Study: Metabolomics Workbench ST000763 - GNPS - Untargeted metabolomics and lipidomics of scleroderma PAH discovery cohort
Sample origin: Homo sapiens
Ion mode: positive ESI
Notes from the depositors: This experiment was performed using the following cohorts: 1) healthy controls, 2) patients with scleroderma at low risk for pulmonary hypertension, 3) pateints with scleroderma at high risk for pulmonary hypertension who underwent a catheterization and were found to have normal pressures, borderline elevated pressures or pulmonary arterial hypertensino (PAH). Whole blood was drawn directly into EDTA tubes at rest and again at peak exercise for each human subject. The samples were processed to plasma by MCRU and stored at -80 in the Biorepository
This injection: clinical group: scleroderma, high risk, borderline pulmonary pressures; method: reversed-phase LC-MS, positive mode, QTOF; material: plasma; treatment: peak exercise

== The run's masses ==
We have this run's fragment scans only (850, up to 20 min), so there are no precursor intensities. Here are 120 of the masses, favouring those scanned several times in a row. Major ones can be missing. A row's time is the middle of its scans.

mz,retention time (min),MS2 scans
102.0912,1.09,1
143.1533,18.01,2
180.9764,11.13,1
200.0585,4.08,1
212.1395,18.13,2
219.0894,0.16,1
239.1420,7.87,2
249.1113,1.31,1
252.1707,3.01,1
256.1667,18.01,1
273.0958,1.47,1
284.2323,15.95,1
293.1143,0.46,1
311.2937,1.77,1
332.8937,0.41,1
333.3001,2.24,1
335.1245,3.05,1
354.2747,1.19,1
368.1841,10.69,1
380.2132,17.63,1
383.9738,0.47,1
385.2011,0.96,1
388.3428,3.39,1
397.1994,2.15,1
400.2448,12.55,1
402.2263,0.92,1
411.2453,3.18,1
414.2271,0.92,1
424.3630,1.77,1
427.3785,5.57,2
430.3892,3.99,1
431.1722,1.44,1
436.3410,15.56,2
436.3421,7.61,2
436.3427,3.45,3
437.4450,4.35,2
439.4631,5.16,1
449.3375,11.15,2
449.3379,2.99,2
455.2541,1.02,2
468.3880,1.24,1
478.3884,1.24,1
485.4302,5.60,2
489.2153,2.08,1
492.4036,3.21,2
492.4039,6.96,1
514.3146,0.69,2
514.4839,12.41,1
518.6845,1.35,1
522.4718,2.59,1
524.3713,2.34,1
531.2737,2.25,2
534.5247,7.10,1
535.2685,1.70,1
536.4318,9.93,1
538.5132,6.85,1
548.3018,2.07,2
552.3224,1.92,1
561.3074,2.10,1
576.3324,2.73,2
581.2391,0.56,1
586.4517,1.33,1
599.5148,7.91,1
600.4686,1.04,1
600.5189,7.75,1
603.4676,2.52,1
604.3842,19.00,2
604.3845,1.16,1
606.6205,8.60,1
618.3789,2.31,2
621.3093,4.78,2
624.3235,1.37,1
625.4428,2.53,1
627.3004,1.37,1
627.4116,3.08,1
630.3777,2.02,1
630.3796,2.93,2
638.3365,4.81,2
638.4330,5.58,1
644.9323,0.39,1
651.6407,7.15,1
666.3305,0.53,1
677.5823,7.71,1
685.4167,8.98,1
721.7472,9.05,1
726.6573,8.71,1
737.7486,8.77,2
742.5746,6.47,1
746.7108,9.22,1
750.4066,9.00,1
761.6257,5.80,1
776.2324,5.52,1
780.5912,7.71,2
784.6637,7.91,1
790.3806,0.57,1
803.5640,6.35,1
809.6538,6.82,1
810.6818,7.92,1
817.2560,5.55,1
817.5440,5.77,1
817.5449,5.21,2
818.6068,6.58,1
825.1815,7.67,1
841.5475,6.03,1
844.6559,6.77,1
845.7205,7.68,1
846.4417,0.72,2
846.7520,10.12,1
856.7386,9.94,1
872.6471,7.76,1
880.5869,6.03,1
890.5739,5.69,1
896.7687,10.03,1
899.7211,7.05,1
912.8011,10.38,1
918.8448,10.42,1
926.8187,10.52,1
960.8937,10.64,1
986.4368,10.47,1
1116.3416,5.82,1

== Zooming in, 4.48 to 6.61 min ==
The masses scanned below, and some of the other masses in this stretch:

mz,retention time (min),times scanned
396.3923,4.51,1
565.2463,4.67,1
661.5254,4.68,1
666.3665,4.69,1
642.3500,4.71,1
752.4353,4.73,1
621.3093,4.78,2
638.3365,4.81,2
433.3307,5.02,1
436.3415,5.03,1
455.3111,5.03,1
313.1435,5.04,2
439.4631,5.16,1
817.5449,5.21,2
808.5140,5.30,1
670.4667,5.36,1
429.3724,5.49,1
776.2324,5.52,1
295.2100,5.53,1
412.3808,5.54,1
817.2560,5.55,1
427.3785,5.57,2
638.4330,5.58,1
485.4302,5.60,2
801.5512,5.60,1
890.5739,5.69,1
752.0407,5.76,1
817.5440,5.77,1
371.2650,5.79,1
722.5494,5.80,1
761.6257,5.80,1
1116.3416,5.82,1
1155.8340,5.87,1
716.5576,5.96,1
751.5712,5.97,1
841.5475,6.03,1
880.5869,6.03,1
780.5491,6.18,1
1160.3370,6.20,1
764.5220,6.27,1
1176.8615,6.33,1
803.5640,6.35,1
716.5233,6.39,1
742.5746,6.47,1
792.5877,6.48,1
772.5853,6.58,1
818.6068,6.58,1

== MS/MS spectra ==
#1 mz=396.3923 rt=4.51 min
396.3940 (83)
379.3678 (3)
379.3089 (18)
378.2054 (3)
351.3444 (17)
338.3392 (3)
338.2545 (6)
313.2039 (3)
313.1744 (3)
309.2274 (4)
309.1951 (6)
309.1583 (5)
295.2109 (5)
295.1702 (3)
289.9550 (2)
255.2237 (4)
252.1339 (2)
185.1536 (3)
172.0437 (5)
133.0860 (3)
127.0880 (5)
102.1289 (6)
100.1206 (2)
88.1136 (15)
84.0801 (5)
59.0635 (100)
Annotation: By mass alone: 102.1289 C6H16N+, 84.0801 C5H10N+.

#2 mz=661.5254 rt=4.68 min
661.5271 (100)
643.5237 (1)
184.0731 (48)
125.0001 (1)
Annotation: Ion C36H74N2O6P+, likely [M+H]+ of C36H73N2O6P; structure open.
Peak assignments: 184.0731 C5H15NO4P+; 661.5271 precursor

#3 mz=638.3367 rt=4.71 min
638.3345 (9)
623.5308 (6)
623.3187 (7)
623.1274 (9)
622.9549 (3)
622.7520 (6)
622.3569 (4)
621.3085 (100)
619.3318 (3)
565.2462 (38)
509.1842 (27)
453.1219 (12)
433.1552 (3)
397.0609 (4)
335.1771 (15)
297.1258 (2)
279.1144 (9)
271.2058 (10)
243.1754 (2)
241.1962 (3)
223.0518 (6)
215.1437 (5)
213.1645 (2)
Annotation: Tentative composition C33H54NO7P2+.
Possible structures for C33H50O7P2 [M+NH4]+ (probability): 0.39 CC(C)(C)c1ccc(OP2OCC3(CO2)COP(=O)(Oc2ccc(C(C)(C)C)cc2C(C)(C)C)OC3)c(C(C)(C)C)c1; 0.61 none of these
Peak assignments: 215.1437 C15H19O+; 223.0518 C11H12O3P+; 271.2058 C19H27O+; 397.0609 C17H19O7P2+; 453.1219 C21H27O7P2+; 509.1842 C25H35O7P2+; 565.2462 C29H43O7P2+ (loss of C4H11N); 621.3085 C33H51O7P2+ (loss of NH3); 638.3345 precursor

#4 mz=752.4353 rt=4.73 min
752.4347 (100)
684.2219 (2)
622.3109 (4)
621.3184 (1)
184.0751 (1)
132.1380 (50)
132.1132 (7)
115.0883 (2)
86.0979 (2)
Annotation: By mass alone: 132.1380 C7H18NO+, 132.1132 C5H14N3O+.

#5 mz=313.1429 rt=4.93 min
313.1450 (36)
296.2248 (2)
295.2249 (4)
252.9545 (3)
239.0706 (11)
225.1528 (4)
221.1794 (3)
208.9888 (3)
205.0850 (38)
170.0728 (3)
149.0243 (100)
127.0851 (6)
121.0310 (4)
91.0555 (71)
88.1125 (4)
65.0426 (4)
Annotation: [M+H]+ of C19H20O4; probably Benzyl butyl phthalate, CCCCOC(=O)c1ccccc1C(=O)OCc1ccccc1 or a near isomer. A better scan would help confirm this.
Peak assignments: 149.0243 C8H5O3+; 239.0706 C15H11O3+ (loss of C4H10O); 313.1450 precursor

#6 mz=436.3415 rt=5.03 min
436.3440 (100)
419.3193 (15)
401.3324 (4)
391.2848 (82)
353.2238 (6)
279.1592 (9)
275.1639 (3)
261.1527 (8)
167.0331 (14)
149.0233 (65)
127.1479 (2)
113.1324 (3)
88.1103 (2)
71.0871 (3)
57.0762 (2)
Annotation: [M+NH4]+ of C26H42O4; probably Diisononyl phthalate, CC(C)CCCCCCOC(=O)c1ccccc1C(=O)OCCCCCCC(C)C or a near isomer. A better scan would help confirm this.
Peak assignments: 149.0233 C8H5O3+; 279.1592 C16H23O4+; 391.2848 C24H39O4+ (loss of C2H7N); 436.3440 precursor

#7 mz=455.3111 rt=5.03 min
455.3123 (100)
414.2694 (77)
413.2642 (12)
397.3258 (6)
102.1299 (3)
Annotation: Tentative composition C27H44NaO4+. Another ion of the same compound would help confirm this.

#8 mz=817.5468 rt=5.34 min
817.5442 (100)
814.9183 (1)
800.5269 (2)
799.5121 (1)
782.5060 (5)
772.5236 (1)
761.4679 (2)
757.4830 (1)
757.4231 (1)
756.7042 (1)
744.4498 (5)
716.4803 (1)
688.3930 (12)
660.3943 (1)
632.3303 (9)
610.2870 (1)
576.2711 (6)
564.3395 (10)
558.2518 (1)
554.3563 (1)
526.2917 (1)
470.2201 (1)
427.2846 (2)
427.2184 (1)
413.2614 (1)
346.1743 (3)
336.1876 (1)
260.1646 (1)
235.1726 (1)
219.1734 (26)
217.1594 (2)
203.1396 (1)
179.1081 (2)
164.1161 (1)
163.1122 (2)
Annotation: Ion C48H73N4O7+, likely [M+NH4]+ of C48H69N3O7; structure open.

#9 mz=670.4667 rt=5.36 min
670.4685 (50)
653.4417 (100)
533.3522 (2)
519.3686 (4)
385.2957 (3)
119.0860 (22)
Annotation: Tentative composition C40H64NO7+.
Peak assignments: 119.0860 C9H11+; 519.3686 C31H51O6+; 653.4417 C40H61O7+ (loss of NH3); 670.4685 precursor

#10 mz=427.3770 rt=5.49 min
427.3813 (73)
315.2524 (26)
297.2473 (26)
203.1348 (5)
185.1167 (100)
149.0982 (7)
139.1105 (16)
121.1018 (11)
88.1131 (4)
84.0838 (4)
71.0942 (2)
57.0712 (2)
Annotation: Ion C26H51O4+, likely [M+H]+ of C26H50O4; structure open. Likely class: Fatty Acyls. A better scan would help confirm this.
Peak assignments: 121.1018 C9H13+; 185.1167 C10H17O3+; 315.2524 C18H35O4+; 427.3813 precursor

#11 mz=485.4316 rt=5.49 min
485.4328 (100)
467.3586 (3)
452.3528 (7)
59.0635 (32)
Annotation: Tentative composition C28H57N2O4+. Another ion of the same compound would help confirm this.

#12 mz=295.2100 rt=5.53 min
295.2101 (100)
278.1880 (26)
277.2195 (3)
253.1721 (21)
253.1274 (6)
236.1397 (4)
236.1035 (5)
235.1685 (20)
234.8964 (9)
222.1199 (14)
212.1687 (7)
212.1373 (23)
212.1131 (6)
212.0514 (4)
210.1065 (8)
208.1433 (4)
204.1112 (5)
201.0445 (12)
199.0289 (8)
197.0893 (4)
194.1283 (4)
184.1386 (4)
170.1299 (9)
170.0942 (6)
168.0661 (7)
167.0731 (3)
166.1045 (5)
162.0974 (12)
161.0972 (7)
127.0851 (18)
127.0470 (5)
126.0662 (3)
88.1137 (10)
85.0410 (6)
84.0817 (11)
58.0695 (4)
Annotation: By mass alone: 84.0817 C5H10N+.

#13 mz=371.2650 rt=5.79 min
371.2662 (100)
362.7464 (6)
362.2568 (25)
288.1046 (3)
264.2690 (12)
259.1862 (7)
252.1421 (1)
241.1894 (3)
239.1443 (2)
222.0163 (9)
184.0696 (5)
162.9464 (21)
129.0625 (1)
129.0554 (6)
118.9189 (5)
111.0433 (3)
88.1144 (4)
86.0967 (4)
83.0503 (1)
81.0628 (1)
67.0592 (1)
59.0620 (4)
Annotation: By mass alone: 129.0554 C6H9O3+, 86.0967 C5H12N+.

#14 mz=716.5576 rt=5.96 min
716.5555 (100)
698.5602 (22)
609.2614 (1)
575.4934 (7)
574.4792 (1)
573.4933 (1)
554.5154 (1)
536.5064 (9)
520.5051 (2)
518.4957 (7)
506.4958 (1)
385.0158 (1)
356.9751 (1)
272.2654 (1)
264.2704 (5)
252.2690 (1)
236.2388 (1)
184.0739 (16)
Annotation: Level 3: PC O-32:2 | C40H78NO7P | [M+H]+. Sum composition; the individual chains are not resolved.
Peak assignments: 184.0739 C5H15NO4P+; 252.2690 C17H34N+; 264.2704 C18H34N+; 506.4958 C33H64NO2+; 518.4957 C34H64NO2+; 536.5064 C34H66NO3+; 554.5154 C34H68NO4+; 716.5555 precursor

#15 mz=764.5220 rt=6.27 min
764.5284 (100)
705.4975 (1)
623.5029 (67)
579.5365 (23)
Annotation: Level 3: PE 38:6 | C43H74NO8P | [M+H]+. Only the total of carbons and double bonds is known.
Peak assignments: 579.5365 C37H71O4+; 764.5284 precursor

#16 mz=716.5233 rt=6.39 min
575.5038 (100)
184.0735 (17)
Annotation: Ion formula C39H75NO8P+; adduct and structure open.
Peak assignments: 184.0735 C5H15NO4P+; 575.5038 C37H67O4+

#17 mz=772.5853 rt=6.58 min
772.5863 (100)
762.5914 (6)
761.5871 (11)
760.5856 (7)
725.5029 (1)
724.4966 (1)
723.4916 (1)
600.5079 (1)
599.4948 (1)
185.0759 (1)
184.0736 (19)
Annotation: Tentative composition C43H83NO8P+. A better scan would help confirm this.
Peak assignments: 184.0736 C5H15NO4P+; 772.5863 precursor

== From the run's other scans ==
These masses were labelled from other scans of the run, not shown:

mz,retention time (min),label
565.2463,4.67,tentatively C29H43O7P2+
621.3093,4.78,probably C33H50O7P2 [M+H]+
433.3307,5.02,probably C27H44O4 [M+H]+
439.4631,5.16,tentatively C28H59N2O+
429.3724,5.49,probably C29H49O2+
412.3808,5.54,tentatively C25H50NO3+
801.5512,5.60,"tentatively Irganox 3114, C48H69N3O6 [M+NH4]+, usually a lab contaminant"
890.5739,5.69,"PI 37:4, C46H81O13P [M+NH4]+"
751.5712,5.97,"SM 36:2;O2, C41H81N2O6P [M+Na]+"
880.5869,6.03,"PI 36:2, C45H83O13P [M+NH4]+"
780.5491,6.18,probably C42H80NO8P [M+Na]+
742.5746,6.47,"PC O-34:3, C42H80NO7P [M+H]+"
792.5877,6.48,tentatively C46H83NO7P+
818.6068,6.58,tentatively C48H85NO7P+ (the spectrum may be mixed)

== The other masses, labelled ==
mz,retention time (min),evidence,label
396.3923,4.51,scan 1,not assigned
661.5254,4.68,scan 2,probably C36H73N2O6P [M+H]+
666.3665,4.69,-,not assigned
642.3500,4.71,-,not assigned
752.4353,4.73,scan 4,not assigned
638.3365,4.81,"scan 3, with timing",probably [M+NH4]+ of the molecule that gives 621.3093 (C33H50O7P2)
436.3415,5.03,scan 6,"likely Diisononyl phthalate or an isomer, C26H42O4 [M+NH4]+, usually a lab contaminant"
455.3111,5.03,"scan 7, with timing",probably [M+Na]+ of the molecule that gives 433.3307 (C27H44O4)
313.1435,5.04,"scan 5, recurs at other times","likely Benzyl butyl phthalate or an isomer, C19H20O4 [M+H]+, usually a lab contaminant (perhaps background, or a peak's tail)"
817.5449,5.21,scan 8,probably C48H69N3O7 [M+NH4]+
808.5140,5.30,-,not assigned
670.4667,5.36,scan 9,tentatively C40H64NO7+
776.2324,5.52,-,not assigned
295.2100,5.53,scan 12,not assigned
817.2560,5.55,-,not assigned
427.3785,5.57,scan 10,probably C26H50O4 [M+H]+
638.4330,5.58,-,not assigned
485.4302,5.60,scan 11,tentatively C28H57N2O4+
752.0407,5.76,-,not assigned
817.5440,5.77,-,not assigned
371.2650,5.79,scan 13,not assigned
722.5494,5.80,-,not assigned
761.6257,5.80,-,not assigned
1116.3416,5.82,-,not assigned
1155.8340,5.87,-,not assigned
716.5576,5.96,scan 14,"PC O-32:2, C40H78NO7P [M+H]+"
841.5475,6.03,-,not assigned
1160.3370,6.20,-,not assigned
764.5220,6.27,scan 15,"PE 38:6, C43H74NO8P [M+H]+"
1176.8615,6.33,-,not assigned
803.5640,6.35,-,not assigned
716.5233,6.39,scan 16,C39H75NO8P+
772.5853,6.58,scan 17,tentatively C43H83NO8P+

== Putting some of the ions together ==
- At 4.78 min, 2 masses probably come from one molecule, C33H50O7P2: 621.3093 [M+H]+ and 638.3365 [M+NH4]+.
- At 5.02 min, 2 masses probably come from one molecule, C27H44O4: 433.3307 [M+H]+ and 455.3111 [M+Na]+.